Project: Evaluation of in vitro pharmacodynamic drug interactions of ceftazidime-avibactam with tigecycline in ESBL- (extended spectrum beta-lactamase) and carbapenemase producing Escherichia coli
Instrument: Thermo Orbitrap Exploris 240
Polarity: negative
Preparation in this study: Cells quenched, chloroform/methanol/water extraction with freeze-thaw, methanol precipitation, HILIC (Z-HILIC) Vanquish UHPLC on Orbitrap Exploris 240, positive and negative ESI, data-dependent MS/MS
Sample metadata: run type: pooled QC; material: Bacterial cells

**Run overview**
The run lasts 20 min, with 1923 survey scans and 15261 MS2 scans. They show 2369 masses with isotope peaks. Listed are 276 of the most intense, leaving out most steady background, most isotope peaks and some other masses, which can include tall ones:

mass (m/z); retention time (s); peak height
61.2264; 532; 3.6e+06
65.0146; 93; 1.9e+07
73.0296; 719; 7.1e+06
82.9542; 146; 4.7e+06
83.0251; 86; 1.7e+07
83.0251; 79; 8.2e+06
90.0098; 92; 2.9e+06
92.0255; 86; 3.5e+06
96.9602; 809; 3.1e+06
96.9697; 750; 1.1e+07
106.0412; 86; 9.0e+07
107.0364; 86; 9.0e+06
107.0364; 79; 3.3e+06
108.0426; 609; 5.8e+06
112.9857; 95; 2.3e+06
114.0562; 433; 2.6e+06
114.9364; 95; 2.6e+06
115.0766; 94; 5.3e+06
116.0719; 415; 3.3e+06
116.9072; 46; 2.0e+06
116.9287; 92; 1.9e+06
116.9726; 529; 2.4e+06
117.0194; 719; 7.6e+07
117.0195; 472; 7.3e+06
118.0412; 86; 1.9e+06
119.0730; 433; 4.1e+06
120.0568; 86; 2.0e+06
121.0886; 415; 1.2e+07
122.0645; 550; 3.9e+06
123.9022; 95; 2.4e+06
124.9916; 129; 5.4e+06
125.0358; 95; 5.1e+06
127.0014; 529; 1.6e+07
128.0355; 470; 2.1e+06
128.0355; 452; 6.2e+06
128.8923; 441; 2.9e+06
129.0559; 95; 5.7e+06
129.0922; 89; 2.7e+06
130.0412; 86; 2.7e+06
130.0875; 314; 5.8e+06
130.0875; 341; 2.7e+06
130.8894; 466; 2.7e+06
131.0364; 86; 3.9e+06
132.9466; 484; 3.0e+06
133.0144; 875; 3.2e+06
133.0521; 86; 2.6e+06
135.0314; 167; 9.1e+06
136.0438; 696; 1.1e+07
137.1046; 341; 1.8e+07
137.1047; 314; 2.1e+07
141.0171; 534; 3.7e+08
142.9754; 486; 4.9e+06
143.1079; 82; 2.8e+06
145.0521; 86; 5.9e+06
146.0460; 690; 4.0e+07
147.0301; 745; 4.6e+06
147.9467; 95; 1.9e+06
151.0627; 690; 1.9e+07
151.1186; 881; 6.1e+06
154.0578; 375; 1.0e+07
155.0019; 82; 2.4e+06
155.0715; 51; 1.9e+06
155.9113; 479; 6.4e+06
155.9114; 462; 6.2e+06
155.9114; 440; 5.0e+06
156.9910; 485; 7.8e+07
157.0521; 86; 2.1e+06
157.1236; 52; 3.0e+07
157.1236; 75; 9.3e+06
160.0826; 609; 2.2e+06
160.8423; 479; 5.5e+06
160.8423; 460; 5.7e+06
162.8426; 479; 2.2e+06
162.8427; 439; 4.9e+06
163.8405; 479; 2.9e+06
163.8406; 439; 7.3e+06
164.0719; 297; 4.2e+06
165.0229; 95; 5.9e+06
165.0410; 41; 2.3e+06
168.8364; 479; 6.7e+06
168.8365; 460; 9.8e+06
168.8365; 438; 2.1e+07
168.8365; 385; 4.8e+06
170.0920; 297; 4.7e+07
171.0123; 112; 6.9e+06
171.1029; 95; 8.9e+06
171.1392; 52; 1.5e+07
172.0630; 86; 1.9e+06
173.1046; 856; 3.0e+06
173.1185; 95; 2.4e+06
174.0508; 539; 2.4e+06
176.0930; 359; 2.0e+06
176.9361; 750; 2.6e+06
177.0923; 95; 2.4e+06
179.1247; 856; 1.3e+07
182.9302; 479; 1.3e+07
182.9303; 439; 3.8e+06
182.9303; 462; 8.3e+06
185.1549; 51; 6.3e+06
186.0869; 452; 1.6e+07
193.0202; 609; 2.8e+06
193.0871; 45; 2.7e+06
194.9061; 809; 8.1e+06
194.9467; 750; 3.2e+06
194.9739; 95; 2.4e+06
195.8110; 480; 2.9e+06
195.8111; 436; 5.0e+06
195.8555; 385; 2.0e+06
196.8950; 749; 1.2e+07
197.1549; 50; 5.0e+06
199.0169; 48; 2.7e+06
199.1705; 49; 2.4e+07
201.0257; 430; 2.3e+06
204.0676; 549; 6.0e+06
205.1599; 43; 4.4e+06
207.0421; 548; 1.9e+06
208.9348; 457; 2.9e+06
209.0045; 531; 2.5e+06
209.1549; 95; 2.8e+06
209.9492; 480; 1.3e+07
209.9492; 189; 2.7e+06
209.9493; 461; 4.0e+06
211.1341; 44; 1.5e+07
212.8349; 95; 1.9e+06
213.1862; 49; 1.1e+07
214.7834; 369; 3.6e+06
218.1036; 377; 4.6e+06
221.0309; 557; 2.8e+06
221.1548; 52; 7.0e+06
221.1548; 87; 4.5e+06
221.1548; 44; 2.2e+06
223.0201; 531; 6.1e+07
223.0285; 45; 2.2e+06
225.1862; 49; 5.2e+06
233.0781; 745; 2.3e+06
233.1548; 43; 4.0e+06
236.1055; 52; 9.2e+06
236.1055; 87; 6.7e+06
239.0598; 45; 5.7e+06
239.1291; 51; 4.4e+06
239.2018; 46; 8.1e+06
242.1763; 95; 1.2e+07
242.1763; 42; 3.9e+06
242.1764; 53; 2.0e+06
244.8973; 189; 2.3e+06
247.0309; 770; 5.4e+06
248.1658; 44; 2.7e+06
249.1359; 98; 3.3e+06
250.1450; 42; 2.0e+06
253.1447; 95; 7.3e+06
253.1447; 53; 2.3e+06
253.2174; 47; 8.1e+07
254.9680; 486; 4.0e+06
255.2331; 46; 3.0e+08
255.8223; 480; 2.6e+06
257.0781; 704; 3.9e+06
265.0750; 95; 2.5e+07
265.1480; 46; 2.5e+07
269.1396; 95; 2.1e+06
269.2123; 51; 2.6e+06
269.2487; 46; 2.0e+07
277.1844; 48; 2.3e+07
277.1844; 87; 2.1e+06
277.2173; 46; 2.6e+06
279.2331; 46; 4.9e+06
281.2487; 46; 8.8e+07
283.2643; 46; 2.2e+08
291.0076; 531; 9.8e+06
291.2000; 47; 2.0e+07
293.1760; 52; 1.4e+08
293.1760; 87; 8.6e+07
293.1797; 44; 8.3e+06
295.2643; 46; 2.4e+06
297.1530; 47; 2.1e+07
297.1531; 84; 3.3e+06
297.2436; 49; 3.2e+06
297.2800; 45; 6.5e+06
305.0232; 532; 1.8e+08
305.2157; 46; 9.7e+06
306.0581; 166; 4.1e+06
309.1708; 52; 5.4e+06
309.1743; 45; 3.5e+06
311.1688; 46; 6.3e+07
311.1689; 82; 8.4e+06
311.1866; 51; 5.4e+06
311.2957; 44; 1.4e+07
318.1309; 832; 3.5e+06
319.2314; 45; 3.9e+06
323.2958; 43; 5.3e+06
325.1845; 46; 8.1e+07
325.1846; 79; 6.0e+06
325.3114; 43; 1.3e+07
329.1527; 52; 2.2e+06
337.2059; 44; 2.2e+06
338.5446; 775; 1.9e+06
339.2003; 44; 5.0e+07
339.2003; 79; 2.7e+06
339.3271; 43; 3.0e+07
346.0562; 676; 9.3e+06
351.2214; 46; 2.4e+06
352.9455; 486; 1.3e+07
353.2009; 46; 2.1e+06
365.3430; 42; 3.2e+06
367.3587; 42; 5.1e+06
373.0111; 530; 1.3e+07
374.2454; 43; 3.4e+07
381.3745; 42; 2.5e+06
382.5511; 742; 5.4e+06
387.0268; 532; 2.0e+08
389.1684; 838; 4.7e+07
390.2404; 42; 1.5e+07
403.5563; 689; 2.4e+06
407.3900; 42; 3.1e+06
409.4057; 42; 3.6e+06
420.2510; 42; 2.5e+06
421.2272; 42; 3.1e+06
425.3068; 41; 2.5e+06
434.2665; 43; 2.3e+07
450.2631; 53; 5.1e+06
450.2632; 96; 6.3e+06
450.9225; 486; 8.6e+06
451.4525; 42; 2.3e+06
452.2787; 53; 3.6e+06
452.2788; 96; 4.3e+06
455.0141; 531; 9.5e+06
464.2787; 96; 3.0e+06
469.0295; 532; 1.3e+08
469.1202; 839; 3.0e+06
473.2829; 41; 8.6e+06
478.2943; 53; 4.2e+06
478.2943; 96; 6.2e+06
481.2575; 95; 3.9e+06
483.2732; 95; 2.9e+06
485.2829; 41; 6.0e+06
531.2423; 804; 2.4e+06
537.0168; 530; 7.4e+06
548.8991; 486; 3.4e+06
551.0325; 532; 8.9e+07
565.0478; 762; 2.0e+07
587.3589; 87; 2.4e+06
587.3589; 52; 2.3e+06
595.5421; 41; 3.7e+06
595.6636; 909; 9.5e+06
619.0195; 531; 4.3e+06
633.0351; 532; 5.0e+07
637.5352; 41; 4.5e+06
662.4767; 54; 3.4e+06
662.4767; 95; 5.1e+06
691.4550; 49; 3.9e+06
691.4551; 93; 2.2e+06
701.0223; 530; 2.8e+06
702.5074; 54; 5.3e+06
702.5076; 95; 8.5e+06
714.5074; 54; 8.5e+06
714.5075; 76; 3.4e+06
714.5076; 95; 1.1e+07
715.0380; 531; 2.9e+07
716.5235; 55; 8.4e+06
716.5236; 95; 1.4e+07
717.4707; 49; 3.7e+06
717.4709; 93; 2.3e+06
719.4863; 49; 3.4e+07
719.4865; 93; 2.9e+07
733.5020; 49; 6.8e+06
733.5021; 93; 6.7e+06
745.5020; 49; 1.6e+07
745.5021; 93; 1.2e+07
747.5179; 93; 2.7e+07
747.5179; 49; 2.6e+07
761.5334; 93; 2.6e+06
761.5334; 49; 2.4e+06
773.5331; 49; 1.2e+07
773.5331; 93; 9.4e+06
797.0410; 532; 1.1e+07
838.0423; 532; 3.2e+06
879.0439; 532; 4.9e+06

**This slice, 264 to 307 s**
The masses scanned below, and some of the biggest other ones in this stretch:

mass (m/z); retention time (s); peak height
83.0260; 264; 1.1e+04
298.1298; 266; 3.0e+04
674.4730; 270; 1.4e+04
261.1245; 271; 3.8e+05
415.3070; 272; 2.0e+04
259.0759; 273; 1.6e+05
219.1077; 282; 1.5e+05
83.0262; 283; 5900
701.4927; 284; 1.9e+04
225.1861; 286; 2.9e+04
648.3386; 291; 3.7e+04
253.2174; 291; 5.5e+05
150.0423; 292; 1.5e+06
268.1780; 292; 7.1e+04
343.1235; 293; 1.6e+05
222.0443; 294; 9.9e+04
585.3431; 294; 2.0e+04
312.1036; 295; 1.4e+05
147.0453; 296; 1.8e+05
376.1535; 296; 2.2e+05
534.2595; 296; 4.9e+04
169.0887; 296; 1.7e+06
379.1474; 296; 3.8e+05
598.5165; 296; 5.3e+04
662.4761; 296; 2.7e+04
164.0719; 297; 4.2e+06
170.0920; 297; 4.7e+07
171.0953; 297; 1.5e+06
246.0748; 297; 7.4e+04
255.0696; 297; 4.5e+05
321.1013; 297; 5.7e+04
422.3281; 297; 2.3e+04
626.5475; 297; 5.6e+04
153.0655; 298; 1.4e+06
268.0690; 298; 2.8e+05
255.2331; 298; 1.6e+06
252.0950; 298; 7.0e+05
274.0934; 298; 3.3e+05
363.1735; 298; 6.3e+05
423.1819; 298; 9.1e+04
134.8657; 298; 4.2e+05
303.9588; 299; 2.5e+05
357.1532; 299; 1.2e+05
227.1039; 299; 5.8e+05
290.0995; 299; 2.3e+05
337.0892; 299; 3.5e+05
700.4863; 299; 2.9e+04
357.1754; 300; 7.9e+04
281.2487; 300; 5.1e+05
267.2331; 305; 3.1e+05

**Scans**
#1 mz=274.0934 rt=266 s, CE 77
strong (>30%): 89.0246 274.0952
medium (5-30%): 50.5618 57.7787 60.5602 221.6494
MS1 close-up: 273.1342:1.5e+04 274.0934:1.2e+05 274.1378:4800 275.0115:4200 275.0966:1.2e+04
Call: Ion C11H16NO7-, likely [M-H]- of C11H17NO7; structure open. This scan alone may not settle the call.
Possible structures for C11H17NO7 [M-H]- (probability): CC(O)=NC1C2OCC(O2)C(O)C1OC(C)C(=O)O 33%; CC1(C)OC2OC(C3NC(=O)C(O)C3O)C(O)C2O1 9%; CC(=O)NC1C2COC(O2)C(O)C1OC(C)C(=O)O 5%; C=CC(=O)OCCOCCNC(=O)COCC(=O)O 3%; other 50%
Assigned peaks: 89.0246 = C3H5O3-; 274.0952 = precursor

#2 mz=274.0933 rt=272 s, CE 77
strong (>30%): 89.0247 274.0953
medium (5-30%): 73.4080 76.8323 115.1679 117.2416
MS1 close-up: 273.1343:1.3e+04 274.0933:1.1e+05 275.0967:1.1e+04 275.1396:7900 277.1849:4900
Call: Ion formula C11H16NO7-; adduct and structure open. This scan alone may not settle the call.

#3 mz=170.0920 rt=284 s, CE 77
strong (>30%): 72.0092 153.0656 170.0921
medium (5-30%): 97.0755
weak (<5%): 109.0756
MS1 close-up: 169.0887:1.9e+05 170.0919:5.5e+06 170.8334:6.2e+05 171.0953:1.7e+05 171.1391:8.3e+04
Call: Precursor loses NH3 to 153.0656.

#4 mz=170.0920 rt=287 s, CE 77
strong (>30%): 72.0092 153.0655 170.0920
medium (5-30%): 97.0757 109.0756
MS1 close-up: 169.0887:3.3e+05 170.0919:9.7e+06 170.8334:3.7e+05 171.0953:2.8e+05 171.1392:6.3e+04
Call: Precursor loses NH3 to 153.0655.

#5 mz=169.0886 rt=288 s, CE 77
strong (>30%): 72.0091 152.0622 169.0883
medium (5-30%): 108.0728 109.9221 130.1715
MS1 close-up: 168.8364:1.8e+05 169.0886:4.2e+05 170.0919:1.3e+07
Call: Precursor loses NH3 to 152.0622.

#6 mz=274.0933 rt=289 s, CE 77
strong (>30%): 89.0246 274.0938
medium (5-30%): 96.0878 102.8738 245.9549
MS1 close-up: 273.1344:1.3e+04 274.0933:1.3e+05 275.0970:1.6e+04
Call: Ion C11H16NO7-, likely [M-H]- of C11H17NO7; structure open.
Possible structures for C11H17NO7 [M-H]- (probability): CC(O)=NC1C2OCC(O2)C(O)C1OC(C)C(=O)O 48%; CC(=O)NC1C2COC(O2)C(O)C1OC(C)C(=O)O 5%; O=C(O)CCOC(=O)C1CC(OCCC(=O)O)CN1 3%; other 44%
Assigned peaks: 89.0246 = C3H5O3-; 274.0938 = precursor

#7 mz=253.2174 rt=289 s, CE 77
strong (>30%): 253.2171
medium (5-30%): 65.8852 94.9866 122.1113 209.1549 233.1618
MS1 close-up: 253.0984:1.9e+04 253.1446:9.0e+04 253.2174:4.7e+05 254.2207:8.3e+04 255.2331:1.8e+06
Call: Ion C16H29O2-, likely [M-H]- of C16H30O2; structure open.

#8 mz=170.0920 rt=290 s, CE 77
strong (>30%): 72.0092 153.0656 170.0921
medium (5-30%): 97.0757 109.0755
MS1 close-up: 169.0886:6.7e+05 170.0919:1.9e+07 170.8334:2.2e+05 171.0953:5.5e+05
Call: Precursor loses NH3 to 153.0656.

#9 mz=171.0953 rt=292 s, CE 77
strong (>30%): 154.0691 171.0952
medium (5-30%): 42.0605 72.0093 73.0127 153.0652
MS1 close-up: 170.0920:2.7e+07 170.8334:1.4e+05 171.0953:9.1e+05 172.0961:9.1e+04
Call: Precursor loses NH3 to 154.0691.

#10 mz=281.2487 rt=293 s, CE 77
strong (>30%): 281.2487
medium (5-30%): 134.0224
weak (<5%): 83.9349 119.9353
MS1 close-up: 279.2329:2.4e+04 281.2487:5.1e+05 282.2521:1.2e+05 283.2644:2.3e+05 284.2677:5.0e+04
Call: Ion formula C18H33O2-; adduct and structure open.

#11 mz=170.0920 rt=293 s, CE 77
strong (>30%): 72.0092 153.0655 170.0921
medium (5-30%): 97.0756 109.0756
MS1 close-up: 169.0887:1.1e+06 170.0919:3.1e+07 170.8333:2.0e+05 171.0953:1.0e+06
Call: Precursor loses NH3 to 153.0655.

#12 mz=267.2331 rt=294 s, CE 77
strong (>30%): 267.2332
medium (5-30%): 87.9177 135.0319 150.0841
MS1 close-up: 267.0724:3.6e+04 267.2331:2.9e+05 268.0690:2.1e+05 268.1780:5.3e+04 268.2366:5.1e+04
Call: Ion formula probably C17H31O2-.

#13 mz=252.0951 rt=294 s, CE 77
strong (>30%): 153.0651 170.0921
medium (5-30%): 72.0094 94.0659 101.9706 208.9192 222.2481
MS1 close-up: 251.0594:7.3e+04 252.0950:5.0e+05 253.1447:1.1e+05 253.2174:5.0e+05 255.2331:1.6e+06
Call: No confident match or formula.

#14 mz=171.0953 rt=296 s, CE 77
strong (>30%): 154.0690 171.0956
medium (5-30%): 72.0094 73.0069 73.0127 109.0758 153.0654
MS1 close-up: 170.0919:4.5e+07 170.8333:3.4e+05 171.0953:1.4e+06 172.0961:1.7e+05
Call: Precursor loses NH3 to 154.0690.

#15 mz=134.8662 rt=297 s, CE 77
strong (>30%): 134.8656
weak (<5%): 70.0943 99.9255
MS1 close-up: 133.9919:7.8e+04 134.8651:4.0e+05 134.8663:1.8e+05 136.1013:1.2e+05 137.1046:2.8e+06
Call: Reads as inorganic or metal-containing ion. This scan alone may not settle the call.

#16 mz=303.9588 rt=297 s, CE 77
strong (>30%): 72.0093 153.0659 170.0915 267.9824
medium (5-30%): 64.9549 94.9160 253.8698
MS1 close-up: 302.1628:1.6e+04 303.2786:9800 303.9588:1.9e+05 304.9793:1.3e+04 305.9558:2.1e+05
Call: Precursor loses HCl to 267.9824.

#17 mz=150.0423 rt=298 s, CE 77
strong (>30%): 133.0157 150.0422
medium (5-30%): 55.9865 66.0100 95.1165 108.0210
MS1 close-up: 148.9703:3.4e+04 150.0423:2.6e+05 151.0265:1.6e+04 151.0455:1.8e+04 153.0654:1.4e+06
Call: Likely guanine, Nc1nc(O)c2[nH]cnc2n1 (C5H5N5O, [M-H]-). Likely class: Imidazopyrimidines.
Possible structures for C5H5N5O [M-H]- (probability): guanine, Nc1nc(O)c2[nH]cnc2n1 88%; other 12%
Assigned peaks: 108.0210 = C4H2N3O- (CH2N2 lost); 150.0422 = precursor

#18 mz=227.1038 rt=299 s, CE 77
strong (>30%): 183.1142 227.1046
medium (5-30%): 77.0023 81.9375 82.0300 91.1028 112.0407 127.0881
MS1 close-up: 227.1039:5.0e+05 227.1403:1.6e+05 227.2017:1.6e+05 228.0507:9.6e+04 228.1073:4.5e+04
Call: [M-H]- of C10H16N2O4; probably Pyroglutamylvaline, CC(C)C(NC(=O)C1CCC(=O)N1)C(=O)O or a near isomer.
Assigned peaks: 82.0300 = C4H4NO-; 112.0407 = C5H6NO2-; 127.0881 = C6H11N2O-; 183.1142 = C9H15N2O2- (CO2 lost); 227.1046 = precursor

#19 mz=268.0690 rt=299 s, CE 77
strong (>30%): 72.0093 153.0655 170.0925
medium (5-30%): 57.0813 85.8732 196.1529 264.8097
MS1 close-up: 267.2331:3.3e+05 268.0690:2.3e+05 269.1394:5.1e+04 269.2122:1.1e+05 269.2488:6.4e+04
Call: Precursor loses H3PO4 to 170.0925.

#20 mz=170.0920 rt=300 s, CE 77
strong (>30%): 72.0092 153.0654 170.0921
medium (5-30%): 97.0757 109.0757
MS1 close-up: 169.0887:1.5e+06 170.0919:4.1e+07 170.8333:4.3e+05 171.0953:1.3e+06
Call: Precursor loses NH3 to 153.0654.

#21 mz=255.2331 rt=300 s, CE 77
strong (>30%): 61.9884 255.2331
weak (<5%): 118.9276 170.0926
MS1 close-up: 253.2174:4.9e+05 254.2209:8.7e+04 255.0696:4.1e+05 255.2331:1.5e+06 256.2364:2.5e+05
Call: Ion formula C16H31O2-; adduct and structure open.

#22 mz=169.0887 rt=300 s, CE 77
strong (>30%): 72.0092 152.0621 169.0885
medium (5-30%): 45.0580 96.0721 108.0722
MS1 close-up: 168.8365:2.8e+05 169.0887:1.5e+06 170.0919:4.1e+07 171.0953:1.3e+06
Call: Precursor loses NH3 to 152.0621.

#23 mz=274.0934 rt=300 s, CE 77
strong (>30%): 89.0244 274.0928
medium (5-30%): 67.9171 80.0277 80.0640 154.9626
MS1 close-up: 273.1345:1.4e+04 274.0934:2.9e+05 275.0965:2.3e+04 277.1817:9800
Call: [M-H]- of C11H17NO7; best candidate, uncertain: CC(O)=NC1C2OCC(O2)C(O)C1OC(C)C(=O)O.
Possible structures for C11H17NO7 [M-H]- (probability): CC(O)=NC1C2OCC(O2)C(O)C1OC(C)C(=O)O 53%; CC(=O)NC1C2COC(O2)C(O)C1OC(C)C(=O)O 5%; other 42%
Assigned peaks: 80.0277 = C5H4O-•; 89.0244 = C3H5O3-; 274.0928 = precursor

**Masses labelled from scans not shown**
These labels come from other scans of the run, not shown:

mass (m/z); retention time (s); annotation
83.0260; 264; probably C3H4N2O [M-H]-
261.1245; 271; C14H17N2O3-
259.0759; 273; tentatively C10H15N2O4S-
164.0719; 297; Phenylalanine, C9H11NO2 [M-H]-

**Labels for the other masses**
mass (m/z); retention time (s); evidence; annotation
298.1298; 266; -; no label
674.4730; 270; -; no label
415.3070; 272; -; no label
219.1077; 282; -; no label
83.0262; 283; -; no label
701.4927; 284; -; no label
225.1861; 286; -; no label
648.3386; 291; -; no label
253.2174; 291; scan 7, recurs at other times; probably C16H30O2 [M-H]- (perhaps background, or a peak's tail)
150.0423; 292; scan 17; likely guanine, C5H5N5O [M-H]-
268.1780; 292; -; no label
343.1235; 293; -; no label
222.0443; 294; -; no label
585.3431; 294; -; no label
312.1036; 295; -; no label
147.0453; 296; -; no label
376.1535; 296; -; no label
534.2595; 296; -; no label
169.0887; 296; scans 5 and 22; no label
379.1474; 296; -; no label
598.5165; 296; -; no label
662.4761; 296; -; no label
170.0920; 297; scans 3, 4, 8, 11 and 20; no label
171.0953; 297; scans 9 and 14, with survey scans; probably an isotope peak of 170.0920
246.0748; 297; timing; probably [M-H+CH3COONa]- of the molecule that gives 164.0719 (Phenylalanine)
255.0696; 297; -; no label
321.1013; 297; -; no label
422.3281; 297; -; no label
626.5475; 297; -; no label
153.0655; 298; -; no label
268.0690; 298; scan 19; no label
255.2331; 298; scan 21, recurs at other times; probably C16H31O2- (perhaps background, or a peak's tail)
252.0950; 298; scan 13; no label
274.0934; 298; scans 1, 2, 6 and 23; tentatively CC(O)=NC1C2OCC(O2)C(O)C1OC(C)C(=O)O, C11H17NO7 [M-H]-
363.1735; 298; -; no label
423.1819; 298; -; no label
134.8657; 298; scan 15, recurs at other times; probably an inorganic or metal-containing ion (perhaps background, or a peak's tail)
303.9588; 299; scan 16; no label
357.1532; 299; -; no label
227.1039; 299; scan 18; likely Pyroglutamylvaline or an isomer, C10H16N2O4 [M-H]-
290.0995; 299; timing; probably [M+NO3]- of the molecule that gives 227.1039 (likely Pyroglutamylvaline or an isomer)
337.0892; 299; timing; probably [M+NO3]- of the molecule that gives 274.0934 (tentatively CC(O)=NC1C2OCC(O2)C(O)C1OC(C)C(=O)O)
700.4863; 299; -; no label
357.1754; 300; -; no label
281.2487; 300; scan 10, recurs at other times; probably C18H33O2- (perhaps background, or a peak's tail)
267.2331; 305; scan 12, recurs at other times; tentatively C17H31O2- (perhaps background, or a peak's tail)

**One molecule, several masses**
- At 297 s, 2 masses probably come from one molecule, Phenylalanine (C9H11NO2): 164.0719 [M-H]- and 246.0748 [M-H+CH3COONa]-.
- At 298 s, 2 masses probably come from one molecule, tentatively CC(O)=NC1C2OCC(O2)C(O)C1OC(C)C(=O)O (C11H17NO7): 274.0934 [M-H]- and 337.0892 [M+NO3]-.
- At 299 s, 2 masses probably come from one molecule, likely Pyroglutamylvaline or an isomer (C10H16N2O4): 227.1039 [M-H]- and 290.0995 [M+NO3]-.